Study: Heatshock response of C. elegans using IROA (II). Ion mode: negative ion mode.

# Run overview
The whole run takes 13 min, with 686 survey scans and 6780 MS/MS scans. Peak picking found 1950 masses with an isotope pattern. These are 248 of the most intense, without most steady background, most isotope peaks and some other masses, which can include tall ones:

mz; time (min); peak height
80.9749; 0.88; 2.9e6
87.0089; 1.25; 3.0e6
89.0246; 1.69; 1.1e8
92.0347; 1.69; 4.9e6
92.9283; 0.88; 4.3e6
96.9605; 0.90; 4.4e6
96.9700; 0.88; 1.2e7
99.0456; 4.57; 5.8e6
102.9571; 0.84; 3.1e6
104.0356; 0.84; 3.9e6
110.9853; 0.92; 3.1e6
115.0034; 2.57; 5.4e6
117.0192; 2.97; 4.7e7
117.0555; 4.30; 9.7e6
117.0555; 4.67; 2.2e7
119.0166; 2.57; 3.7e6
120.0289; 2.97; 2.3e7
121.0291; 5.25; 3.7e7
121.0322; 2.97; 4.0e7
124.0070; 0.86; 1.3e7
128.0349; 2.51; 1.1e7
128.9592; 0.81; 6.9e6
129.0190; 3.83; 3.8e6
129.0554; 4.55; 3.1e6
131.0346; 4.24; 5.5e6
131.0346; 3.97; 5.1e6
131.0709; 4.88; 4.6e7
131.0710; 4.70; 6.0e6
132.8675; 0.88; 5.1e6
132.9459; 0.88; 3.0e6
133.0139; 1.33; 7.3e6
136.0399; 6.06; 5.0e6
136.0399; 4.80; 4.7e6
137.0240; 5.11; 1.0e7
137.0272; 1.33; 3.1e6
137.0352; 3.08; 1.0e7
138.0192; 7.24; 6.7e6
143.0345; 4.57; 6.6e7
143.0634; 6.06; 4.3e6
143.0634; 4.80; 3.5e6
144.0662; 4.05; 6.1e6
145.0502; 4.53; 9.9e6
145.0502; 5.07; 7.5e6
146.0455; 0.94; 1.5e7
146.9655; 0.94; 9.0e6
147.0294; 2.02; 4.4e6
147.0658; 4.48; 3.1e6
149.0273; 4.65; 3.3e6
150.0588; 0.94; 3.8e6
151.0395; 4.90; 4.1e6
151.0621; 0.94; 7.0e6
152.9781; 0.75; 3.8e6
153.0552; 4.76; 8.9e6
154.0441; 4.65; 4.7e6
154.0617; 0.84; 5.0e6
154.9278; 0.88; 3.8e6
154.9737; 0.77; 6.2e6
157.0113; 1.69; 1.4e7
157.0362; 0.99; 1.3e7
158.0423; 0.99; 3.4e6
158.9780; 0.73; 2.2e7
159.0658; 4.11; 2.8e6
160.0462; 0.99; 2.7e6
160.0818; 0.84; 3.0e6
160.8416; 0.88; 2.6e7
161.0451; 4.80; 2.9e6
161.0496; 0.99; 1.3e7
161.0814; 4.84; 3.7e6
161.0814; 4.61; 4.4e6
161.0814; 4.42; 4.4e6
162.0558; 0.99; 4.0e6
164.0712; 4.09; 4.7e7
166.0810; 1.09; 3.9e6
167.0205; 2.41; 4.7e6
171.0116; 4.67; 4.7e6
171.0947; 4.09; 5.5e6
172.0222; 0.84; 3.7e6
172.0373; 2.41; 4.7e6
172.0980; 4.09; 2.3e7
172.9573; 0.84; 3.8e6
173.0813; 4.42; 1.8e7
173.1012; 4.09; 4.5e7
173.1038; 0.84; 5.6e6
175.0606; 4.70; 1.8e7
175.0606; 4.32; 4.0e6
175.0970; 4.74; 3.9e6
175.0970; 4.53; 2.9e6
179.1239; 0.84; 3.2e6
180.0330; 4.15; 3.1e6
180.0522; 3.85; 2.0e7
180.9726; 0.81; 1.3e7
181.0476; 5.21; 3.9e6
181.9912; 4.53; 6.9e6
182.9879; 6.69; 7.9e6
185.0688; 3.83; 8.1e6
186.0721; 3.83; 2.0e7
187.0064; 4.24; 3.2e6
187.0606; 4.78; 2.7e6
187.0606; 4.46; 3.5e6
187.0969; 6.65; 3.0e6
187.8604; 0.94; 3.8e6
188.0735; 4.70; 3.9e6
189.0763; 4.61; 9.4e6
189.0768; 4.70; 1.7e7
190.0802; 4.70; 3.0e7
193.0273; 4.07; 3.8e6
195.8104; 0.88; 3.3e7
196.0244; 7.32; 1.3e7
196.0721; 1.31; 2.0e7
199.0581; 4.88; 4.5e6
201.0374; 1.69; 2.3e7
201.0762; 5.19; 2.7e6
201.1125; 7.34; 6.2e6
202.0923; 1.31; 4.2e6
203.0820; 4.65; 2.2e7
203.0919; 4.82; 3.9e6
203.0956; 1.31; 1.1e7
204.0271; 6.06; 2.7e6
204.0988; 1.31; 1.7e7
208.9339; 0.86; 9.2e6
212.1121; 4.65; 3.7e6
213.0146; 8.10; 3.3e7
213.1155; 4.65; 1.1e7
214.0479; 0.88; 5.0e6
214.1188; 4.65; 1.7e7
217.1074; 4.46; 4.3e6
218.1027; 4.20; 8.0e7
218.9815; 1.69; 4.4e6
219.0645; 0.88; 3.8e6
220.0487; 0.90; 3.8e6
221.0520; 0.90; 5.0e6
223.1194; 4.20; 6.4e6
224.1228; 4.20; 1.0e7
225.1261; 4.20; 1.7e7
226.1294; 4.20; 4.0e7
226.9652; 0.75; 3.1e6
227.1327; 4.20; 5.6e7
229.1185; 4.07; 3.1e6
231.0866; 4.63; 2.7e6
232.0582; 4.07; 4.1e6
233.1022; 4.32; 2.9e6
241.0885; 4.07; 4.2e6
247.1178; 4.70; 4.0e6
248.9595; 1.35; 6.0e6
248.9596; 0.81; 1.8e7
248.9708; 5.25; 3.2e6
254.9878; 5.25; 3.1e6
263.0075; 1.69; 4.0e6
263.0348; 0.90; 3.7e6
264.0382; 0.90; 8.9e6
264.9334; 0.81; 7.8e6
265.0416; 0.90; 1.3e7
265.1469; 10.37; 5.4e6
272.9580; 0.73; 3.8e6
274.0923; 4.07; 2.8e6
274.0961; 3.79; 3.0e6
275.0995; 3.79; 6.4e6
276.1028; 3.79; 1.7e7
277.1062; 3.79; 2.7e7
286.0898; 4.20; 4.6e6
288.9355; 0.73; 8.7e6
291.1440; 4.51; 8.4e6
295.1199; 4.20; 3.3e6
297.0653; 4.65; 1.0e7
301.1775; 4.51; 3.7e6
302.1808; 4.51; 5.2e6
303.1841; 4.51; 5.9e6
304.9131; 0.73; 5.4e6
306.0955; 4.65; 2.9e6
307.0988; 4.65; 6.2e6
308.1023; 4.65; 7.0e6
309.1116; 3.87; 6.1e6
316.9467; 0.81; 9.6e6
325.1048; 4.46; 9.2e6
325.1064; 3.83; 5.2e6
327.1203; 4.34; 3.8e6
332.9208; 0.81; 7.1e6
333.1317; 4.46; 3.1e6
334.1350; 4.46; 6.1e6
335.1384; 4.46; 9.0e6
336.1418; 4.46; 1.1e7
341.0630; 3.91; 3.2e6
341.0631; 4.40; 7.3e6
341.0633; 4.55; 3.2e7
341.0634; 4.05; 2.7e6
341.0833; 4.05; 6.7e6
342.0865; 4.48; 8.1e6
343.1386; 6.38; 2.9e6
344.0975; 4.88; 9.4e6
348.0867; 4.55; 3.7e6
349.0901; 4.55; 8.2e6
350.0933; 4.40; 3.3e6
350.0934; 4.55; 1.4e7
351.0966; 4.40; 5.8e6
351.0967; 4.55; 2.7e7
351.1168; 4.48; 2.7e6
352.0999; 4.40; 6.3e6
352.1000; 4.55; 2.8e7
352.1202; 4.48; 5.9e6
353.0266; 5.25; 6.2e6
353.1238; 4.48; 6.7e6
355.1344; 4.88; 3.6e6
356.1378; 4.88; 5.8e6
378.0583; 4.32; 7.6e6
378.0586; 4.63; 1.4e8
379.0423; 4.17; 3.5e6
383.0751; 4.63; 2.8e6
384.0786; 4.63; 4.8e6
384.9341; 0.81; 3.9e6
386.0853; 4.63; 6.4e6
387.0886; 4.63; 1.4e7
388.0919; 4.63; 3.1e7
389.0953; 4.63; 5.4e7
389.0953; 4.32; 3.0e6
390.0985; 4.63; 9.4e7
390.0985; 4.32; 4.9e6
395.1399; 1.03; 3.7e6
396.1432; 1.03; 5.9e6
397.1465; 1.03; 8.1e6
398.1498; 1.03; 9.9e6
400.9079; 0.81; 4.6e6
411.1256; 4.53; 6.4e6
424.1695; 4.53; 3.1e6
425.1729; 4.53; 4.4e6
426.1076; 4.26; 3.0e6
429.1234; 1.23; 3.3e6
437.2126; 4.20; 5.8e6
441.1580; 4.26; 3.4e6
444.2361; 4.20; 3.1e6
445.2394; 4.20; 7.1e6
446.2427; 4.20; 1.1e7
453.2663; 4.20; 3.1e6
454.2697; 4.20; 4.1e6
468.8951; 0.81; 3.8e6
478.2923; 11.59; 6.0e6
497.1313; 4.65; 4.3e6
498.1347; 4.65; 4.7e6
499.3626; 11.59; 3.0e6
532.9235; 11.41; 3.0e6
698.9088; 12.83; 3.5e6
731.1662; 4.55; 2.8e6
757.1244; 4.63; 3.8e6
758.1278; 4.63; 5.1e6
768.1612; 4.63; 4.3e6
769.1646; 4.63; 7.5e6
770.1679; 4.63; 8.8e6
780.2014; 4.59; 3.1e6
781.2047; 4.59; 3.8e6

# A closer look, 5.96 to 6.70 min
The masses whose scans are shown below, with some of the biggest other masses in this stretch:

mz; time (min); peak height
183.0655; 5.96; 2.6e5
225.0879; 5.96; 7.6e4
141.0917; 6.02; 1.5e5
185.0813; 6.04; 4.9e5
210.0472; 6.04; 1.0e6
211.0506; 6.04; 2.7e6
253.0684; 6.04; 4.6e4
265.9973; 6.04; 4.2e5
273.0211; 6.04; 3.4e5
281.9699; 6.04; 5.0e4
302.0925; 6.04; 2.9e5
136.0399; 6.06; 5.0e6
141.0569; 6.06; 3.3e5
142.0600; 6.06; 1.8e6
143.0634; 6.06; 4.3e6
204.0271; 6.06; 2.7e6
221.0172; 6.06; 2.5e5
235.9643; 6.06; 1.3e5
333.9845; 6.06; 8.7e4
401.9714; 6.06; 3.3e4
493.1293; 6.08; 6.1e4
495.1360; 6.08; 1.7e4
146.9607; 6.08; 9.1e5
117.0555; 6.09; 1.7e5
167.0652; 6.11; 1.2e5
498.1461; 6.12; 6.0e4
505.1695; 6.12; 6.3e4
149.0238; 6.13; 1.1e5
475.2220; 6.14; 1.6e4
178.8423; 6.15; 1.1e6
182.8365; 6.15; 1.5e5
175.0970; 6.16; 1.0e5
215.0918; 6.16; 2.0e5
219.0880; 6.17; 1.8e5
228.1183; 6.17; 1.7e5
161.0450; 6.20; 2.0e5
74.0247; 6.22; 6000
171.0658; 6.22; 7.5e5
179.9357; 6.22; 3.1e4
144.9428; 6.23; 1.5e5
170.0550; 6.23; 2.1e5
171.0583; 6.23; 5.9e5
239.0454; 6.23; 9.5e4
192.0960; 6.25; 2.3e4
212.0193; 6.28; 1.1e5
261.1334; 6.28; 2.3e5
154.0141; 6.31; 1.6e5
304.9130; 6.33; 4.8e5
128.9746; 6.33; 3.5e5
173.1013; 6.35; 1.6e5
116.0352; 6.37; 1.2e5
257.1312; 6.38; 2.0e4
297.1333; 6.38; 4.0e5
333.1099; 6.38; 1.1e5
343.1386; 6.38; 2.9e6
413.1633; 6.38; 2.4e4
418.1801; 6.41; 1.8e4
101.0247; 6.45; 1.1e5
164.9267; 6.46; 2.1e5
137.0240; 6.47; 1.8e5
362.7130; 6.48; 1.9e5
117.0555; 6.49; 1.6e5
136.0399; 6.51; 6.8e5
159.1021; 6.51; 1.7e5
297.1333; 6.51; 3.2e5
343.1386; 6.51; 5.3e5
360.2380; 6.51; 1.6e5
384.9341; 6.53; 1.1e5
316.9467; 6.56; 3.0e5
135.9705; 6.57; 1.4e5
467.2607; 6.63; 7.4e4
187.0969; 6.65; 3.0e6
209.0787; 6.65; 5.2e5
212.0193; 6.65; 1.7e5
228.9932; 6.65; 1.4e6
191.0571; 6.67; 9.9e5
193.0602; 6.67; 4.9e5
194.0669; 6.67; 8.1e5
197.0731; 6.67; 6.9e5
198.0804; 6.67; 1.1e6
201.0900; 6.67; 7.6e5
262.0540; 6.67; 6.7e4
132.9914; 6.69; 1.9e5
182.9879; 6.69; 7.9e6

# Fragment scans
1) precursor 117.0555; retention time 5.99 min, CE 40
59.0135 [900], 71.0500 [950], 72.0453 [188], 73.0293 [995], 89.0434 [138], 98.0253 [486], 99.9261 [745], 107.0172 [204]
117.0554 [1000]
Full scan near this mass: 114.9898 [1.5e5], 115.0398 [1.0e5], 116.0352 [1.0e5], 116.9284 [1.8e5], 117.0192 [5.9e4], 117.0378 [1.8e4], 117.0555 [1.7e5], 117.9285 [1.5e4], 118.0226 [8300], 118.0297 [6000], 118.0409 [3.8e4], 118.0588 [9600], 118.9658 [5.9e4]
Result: Peaks explained: 73.0293 C3H5O2-, 71.0500 C4H7O-, 59.0135 C2H3O2-. The ion is C5H9O3-. (p = 1.00) Likely class: Fatty Acyls.

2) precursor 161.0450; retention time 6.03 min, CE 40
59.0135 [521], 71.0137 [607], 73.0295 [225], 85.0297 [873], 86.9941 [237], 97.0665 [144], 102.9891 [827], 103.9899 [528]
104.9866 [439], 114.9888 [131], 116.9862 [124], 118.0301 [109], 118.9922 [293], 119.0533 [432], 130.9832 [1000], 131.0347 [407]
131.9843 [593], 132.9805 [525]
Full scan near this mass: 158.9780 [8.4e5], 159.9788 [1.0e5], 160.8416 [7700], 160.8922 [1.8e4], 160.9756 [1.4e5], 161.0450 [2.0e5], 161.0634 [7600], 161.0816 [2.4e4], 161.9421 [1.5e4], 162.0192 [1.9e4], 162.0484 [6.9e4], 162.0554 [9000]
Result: Precursor loses CH2O to 131.0347. No confident formula. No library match. The spectrum may be mixed.

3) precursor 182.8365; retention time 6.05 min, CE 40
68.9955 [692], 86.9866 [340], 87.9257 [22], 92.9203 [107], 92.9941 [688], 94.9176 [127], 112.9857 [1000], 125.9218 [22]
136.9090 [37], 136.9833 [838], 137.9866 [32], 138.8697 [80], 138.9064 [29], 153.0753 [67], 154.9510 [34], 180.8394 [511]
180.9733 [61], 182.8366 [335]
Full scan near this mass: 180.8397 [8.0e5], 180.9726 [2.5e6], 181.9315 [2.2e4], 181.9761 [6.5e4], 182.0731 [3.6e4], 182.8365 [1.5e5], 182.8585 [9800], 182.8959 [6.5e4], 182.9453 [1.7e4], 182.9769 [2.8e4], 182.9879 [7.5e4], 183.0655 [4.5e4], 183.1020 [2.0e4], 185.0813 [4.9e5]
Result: Reads as inorganic or metal-containing ion. (p = 0.80) The spectrum may be mixed.

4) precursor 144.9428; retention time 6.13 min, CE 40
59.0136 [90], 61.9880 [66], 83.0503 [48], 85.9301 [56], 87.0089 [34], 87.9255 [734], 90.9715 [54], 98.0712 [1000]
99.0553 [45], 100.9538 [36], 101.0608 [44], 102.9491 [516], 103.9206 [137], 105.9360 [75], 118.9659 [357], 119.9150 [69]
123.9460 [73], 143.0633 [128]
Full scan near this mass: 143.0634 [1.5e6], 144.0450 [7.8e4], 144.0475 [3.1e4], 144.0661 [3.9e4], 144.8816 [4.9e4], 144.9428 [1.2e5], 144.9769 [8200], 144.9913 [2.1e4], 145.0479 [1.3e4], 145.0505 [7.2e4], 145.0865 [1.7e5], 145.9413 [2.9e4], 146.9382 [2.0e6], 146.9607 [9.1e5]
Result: Reads as inorganic or metal-containing ion. (p = 0.80) The spectrum may be mixed.

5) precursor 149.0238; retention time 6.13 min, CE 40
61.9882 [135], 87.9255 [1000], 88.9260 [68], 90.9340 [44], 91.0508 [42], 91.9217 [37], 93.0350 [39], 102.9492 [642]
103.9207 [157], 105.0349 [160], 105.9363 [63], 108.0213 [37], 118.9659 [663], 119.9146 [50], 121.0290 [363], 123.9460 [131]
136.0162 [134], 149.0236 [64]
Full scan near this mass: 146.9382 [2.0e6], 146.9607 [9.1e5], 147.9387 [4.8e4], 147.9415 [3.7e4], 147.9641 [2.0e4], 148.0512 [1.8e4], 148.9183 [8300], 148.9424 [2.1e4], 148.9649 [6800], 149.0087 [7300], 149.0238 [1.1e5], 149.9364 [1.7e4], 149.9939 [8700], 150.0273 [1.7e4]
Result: Precursor loses CO to 121.0290, CO2 to 105.0349. Fragment formulas: 121.0290 C7H5O2-, 105.0349 C7H5O-. Tentative composition C8H5O3-. Much of the strong signal is not assigned to this ion.

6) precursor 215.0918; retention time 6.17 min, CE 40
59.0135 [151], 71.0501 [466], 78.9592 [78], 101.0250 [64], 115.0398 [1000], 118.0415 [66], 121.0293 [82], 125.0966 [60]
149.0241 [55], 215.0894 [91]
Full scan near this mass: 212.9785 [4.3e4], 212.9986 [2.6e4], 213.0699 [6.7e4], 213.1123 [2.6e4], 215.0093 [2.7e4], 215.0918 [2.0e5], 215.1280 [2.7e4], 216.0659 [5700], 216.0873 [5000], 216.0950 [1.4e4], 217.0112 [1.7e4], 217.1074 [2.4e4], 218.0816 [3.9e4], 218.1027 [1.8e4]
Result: Fragment formulas: 121.0293 C7H5O2-, 115.0398 C5H7O3-, 71.0501 C4H7O-, 59.0135 C2H3O2-. Tentative composition C10H15O5-. (p = 0.86)

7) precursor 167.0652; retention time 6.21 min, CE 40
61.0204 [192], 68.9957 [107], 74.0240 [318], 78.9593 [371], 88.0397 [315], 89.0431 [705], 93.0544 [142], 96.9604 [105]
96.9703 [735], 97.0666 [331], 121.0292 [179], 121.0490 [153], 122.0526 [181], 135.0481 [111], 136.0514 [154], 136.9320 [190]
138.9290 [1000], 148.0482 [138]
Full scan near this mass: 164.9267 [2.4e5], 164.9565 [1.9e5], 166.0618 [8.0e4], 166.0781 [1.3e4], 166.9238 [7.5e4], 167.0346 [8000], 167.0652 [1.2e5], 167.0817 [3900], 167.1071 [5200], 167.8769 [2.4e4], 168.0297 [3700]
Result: No confident formula. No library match.

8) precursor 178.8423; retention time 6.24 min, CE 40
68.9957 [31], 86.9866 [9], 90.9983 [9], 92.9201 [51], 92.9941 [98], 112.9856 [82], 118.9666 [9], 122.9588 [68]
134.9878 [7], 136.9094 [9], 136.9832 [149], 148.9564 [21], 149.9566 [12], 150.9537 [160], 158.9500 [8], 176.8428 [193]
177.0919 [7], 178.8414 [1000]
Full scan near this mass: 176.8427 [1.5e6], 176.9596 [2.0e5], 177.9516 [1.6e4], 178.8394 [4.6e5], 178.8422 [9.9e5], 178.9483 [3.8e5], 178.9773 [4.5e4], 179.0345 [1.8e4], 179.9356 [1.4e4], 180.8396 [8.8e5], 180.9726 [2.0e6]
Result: Reads as inorganic or metal-containing ion. (p = 0.80)

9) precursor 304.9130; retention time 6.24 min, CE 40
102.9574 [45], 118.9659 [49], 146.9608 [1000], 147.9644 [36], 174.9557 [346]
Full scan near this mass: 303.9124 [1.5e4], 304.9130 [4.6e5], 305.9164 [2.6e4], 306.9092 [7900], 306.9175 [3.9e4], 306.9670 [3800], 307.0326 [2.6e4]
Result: Reads as inorganic or metal-containing ion. (p = 0.80)

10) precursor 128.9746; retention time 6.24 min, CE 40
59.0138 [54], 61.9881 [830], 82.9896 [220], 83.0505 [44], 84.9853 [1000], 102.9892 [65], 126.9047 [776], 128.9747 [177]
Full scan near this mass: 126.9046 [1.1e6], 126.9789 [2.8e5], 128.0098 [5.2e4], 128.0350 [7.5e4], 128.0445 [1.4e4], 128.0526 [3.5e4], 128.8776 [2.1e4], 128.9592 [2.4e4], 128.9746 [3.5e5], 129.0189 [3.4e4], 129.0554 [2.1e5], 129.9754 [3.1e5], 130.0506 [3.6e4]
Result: Precursor loses CO2 to 84.9853. No confident formula. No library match.

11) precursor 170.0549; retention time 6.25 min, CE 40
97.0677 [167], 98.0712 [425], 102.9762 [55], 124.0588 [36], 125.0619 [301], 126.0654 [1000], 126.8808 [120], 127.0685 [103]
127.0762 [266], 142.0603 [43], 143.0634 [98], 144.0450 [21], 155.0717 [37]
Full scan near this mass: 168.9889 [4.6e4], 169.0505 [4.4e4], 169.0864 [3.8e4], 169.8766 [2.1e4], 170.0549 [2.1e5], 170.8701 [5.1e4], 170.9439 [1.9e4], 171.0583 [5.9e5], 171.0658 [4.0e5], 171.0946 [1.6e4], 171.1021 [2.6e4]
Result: Precursor loses CO2 to 126.0654. No confident formula. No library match.

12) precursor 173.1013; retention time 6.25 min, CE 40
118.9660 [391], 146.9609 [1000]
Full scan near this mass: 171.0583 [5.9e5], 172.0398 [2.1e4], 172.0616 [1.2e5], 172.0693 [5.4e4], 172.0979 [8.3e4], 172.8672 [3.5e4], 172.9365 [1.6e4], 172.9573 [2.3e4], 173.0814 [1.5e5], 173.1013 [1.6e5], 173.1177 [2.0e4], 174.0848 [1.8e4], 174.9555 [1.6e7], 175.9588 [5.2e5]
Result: Reads as inorganic or metal-containing ion. (p = 0.80) The spectrum may be mixed.

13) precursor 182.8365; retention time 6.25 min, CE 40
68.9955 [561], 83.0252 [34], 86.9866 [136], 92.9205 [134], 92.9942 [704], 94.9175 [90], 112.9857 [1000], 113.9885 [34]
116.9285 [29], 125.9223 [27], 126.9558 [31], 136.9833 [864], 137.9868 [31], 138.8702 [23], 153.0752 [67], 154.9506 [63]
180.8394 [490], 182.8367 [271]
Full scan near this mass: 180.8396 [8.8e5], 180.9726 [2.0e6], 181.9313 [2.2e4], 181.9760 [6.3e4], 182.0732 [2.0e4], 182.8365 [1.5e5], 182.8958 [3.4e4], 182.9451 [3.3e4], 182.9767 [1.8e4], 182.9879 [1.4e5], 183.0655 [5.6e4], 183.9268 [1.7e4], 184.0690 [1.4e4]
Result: Reads as inorganic or metal-containing ion. (p = 0.80) The spectrum may be mixed.

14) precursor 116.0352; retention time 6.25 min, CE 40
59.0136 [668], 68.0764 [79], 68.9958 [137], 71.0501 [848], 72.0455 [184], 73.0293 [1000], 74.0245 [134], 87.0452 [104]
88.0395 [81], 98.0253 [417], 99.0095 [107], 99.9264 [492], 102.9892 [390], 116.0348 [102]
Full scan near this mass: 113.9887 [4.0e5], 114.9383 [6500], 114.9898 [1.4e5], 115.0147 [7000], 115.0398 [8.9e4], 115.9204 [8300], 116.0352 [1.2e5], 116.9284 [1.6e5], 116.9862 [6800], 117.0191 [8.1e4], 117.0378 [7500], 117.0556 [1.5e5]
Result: Fragment formulas: 73.0293 C3H5O2-, 59.0136 C2H3O2-. The ion is C4H6NO3-. (p = 0.93)

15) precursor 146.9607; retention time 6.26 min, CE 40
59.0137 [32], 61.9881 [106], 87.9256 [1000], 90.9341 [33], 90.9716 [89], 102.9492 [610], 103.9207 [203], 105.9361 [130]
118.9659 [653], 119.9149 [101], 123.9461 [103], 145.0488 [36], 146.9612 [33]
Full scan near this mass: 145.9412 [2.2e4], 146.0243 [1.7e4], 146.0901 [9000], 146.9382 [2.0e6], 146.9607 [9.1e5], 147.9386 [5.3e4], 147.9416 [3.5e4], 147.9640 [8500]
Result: Reads as inorganic or metal-containing ion. (p = 0.80) The spectrum may be mixed.

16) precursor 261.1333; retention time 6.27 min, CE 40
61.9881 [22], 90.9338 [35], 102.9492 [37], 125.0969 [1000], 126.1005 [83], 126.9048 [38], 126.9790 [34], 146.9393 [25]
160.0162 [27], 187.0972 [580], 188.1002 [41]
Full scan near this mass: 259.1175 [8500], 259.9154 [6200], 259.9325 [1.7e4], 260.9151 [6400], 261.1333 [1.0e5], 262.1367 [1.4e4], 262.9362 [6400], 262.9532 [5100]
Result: Peaks explained: 187.0972 C9H15O4-, 125.0969 C8H13O-. Tentative composition C12H21O6-. (p = 0.89)

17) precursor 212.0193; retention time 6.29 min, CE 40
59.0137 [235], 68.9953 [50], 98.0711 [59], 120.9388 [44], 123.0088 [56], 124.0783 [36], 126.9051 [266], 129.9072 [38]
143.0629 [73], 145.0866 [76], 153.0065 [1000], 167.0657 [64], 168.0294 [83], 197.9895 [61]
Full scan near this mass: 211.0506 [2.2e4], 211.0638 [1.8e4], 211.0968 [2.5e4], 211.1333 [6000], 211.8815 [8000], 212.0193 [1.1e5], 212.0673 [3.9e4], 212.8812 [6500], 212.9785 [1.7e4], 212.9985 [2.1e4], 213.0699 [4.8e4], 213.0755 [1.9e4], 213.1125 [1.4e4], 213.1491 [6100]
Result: Fragment formulas: 168.0294 C7H6NO4-, 59.0137 C2H3O2-. Ion C8H6NO6-, likely [M-H]- of C8H7NO6; structure open. (p = 0.84)

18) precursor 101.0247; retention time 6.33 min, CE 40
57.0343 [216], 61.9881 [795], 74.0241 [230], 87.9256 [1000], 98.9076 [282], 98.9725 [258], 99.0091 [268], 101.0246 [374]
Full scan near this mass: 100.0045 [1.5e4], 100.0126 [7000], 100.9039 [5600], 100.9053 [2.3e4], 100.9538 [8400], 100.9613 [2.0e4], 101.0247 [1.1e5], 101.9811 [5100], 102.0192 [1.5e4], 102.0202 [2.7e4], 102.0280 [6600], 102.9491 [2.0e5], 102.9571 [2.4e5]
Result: Precursor loses CO2 to 57.0343. No confident formula. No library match.

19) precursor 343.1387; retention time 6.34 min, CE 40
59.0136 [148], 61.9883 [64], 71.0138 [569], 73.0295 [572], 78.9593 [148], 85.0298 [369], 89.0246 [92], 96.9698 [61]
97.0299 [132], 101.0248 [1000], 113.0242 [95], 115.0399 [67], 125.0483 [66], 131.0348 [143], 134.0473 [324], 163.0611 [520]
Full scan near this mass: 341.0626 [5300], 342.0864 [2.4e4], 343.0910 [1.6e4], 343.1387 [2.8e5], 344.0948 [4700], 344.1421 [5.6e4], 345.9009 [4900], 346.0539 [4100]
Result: Fragments: 163.0611 C6H11O5-, 101.0248 C4H5O3-, 85.0298 C4H5O2-, 73.0295 C3H5O2-, 71.0138 C3H3O2-, 59.0136 C2H3O2-. The ion is C16H23O8-. (p = 1.00)

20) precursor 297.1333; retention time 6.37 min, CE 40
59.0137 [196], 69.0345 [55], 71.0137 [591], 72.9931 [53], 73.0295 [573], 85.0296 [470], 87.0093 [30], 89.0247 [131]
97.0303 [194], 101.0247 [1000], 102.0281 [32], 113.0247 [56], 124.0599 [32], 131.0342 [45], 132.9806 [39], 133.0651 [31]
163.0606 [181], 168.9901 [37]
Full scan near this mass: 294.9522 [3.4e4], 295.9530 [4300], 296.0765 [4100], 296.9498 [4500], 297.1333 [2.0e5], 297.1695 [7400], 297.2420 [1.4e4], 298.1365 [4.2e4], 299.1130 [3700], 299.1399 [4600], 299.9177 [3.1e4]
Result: Comes out with scan 19, and the two masses fit one molecule, C15H22O6, as [M+HCOO]- there and [M-H]- here. The ion is then C15H21O6-.

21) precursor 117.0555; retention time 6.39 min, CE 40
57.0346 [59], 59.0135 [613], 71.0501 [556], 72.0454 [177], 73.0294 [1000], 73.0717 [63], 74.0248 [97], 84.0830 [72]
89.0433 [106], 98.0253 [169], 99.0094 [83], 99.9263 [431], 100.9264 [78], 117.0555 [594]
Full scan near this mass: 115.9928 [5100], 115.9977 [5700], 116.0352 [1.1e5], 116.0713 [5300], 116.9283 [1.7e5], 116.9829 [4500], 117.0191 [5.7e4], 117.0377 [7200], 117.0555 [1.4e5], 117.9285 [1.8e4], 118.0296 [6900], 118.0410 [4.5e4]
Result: Fragments: 73.0294 C3H5O2-, 59.0135 C2H3O2-. The ion is C5H9O3-. (p = 1.00) Likely class: Fatty Acyls.

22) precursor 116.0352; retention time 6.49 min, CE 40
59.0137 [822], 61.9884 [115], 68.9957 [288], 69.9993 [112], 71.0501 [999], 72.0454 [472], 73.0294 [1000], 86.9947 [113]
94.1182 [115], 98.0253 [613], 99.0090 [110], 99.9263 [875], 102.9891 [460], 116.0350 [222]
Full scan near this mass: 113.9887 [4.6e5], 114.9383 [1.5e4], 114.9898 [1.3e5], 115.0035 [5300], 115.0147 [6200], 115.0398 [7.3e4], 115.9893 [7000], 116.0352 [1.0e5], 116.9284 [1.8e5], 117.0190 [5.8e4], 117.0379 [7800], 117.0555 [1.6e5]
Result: Assigned ions: 98.0253 C4H4NO2-, 73.0294 C3H5O2-, 59.0137 C2H3O2-. The ion is C4H6NO3-. (p = 0.93)

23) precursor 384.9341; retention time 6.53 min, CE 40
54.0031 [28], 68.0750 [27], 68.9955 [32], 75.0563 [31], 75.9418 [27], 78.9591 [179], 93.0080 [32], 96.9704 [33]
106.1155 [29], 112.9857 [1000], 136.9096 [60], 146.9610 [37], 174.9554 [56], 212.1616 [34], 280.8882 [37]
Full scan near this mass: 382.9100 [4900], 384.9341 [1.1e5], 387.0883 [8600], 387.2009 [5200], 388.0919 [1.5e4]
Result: Reads as inorganic or metal-containing ion. (p = 0.65)

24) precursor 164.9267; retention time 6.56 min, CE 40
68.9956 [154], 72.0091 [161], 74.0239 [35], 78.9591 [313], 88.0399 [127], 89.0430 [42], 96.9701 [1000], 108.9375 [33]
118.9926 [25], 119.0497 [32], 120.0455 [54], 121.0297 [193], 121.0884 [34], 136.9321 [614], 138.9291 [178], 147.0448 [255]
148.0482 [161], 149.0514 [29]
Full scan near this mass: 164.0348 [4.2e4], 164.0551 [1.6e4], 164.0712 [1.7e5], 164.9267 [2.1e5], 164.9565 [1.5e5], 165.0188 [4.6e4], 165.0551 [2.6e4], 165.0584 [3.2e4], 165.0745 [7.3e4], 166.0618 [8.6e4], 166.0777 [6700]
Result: Precursor loses CO to 136.9321. No confident formula. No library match. The spectrum may be mixed.

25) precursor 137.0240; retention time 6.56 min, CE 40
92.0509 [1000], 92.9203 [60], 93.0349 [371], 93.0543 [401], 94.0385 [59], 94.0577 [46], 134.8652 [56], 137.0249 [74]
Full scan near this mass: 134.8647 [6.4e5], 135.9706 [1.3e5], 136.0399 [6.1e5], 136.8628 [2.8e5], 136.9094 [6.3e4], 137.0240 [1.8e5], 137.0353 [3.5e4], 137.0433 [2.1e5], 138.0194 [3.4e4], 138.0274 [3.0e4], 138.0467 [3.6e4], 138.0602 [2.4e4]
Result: Precursor loses CO2 to 93.0349. Ion C7H5O3-, likely [M-H]- of C7H6O3; structure open. Much of the strong signal is not assigned to this ion. The spectrum may be mixed.

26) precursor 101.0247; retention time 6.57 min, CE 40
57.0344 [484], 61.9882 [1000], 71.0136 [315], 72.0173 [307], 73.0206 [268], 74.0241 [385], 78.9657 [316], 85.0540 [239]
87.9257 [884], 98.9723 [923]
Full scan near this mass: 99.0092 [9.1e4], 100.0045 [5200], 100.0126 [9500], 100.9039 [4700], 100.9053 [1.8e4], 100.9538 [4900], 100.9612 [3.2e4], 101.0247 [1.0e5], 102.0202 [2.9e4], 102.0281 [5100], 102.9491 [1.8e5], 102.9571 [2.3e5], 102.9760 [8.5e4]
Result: Precursor loses CH2O to 71.0136, CO2 to 57.0344. No confident formula. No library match.

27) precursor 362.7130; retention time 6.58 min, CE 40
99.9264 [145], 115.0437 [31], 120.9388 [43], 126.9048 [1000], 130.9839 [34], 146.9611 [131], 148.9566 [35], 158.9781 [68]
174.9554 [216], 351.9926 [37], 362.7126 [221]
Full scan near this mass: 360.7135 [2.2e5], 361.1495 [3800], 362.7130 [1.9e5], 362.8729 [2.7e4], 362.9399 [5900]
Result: Reads as inorganic or metal-containing ion. (p = 0.80)

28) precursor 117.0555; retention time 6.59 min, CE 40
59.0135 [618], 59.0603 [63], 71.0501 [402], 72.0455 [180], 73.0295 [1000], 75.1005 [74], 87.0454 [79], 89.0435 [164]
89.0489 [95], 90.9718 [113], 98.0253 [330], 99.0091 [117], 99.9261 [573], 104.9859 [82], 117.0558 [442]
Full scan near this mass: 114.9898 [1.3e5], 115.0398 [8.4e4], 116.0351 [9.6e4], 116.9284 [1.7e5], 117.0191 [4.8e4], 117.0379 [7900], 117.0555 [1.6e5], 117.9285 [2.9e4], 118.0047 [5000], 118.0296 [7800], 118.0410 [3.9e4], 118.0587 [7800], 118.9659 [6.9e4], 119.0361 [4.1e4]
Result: Precursor loses CH2O2 to 71.0501. The ion is C5H9O3-. A better scan would help confirm this. (p = 0.95) The spectrum may be mixed.

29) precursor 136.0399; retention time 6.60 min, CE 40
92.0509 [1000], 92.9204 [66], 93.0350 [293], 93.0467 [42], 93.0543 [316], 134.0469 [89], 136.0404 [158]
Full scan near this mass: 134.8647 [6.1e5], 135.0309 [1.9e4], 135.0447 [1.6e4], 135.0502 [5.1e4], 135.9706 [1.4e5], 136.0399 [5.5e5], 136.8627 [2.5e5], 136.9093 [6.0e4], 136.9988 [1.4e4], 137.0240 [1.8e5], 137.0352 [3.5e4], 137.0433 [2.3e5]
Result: Precursor loses HNCO to 93.0350, CO2 to 92.0509. No confident formula. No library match.

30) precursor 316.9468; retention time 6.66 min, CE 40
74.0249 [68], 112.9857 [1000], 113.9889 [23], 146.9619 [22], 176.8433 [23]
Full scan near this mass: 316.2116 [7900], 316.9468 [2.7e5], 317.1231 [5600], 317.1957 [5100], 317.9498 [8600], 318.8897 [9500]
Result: Reads as inorganic or metal-containing ion. (p = 0.80)

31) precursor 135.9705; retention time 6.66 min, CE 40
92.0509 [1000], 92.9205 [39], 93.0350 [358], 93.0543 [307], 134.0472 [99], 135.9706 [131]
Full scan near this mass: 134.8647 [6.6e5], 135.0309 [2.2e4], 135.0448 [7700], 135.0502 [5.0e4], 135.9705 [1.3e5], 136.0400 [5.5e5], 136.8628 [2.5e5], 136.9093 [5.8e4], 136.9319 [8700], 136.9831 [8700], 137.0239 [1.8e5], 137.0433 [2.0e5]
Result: Tentative composition C2H2NO4S-. A better scan would help confirm this. Much of the strong signal is not assigned to this ion. The spectrum may be mixed.

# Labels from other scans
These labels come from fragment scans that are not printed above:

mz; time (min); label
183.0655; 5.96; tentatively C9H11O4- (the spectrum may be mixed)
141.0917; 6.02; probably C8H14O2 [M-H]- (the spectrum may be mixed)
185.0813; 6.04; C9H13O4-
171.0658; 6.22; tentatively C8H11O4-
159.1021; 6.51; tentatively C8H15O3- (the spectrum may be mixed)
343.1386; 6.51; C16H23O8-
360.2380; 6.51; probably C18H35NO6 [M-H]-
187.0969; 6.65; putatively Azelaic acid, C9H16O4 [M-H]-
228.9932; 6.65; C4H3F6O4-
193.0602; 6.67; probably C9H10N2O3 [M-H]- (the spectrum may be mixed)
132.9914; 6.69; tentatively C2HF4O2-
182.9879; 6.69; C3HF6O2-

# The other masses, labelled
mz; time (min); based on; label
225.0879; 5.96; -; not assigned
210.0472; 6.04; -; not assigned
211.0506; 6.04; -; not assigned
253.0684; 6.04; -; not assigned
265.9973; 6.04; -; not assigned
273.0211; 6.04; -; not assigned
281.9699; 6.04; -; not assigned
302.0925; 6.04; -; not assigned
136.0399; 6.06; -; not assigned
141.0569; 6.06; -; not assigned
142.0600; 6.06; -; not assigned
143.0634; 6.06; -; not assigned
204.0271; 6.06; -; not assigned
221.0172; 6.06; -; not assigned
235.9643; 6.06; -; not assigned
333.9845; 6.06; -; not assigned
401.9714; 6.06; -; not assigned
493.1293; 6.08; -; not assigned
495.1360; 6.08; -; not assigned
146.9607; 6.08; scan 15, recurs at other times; probably an inorganic or metal-containing ion (perhaps background, or a peak's tail)
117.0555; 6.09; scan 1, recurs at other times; C5H9O3- (perhaps background, or a peak's tail)
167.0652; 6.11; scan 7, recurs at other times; not assigned (perhaps background, or a peak's tail)
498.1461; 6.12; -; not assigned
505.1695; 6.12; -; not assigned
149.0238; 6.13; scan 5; tentatively C8H5O3- (the spectrum may be mixed)
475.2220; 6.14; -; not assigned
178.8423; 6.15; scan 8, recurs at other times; probably an inorganic or metal-containing ion (perhaps background, or a peak's tail)
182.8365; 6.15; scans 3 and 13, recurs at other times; probably an inorganic or metal-containing ion (perhaps background, or a peak's tail)
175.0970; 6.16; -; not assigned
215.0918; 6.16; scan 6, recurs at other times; tentatively C10H15O5- (perhaps background, or a peak's tail)
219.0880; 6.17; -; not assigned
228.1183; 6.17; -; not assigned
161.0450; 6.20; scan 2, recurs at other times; not assigned (perhaps background, or a peak's tail)
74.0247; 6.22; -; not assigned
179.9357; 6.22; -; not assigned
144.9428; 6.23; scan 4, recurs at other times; probably an inorganic or metal-containing ion (perhaps background, or a peak's tail)
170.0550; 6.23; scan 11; not assigned
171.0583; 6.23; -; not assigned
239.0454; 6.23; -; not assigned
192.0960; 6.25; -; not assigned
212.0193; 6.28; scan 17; probably C8H7NO6 [M-H]-
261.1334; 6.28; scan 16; tentatively C12H21O6-
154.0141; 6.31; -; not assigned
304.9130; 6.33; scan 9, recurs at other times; probably an inorganic or metal-containing ion (perhaps background, or a peak's tail)
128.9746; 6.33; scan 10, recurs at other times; not assigned (perhaps background, or a peak's tail)
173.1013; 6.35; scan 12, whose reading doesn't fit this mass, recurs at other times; not assigned (perhaps background, or a peak's tail)
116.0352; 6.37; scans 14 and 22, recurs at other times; C4H6NO3- (perhaps background, or a peak's tail)
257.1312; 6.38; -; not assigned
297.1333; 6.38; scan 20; probably C15H22O6 [M-H]-
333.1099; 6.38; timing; probably [M+Cl]- of the molecule that gives 297.1333 (C15H22O6)
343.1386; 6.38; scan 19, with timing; probably [M+HCOO]- of the molecule that gives 297.1333 (C15H22O6)
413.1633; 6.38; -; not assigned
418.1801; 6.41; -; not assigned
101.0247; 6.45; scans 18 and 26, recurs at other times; not assigned (perhaps background, or a peak's tail)
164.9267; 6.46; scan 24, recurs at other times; not assigned (perhaps background, or a peak's tail)
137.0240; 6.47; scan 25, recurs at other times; probably C7H6O3 [M-H]- (the spectrum may be mixed) (perhaps background, or a peak's tail)
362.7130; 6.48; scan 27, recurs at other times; probably an inorganic or metal-containing ion (perhaps background, or a peak's tail)
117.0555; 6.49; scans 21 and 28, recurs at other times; C5H9O3- (perhaps background, or a peak's tail)
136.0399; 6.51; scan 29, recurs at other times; not assigned (perhaps background, or a peak's tail)
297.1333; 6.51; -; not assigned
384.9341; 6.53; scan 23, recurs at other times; probably an inorganic or metal-containing ion (perhaps background, or a peak's tail)
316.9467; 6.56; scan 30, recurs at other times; probably an inorganic or metal-containing ion (perhaps background, or a peak's tail)
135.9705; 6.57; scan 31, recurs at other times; tentatively C2H2NO4S- (the spectrum may be mixed) (perhaps background, or a peak's tail)
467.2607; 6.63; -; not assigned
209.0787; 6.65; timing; probably [M+Na-2H]- of the molecule that gives 187.0969 (putatively Azelaic acid)
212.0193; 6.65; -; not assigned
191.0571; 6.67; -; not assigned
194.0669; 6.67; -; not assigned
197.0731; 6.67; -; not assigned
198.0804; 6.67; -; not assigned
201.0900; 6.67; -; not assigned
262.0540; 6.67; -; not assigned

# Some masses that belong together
- At 6.38 min, 3 masses probably come from one molecule, C15H22O6: 297.1333 [M-H]-, 343.1386 [M+HCOO]- and 333.1099 [M+Cl]-.
- At 6.65 min, 2 masses probably come from one molecule, putatively Azelaic acid (C9H16O4): 187.0969 [M-H]- and 209.0787 [M+Na-2H]-.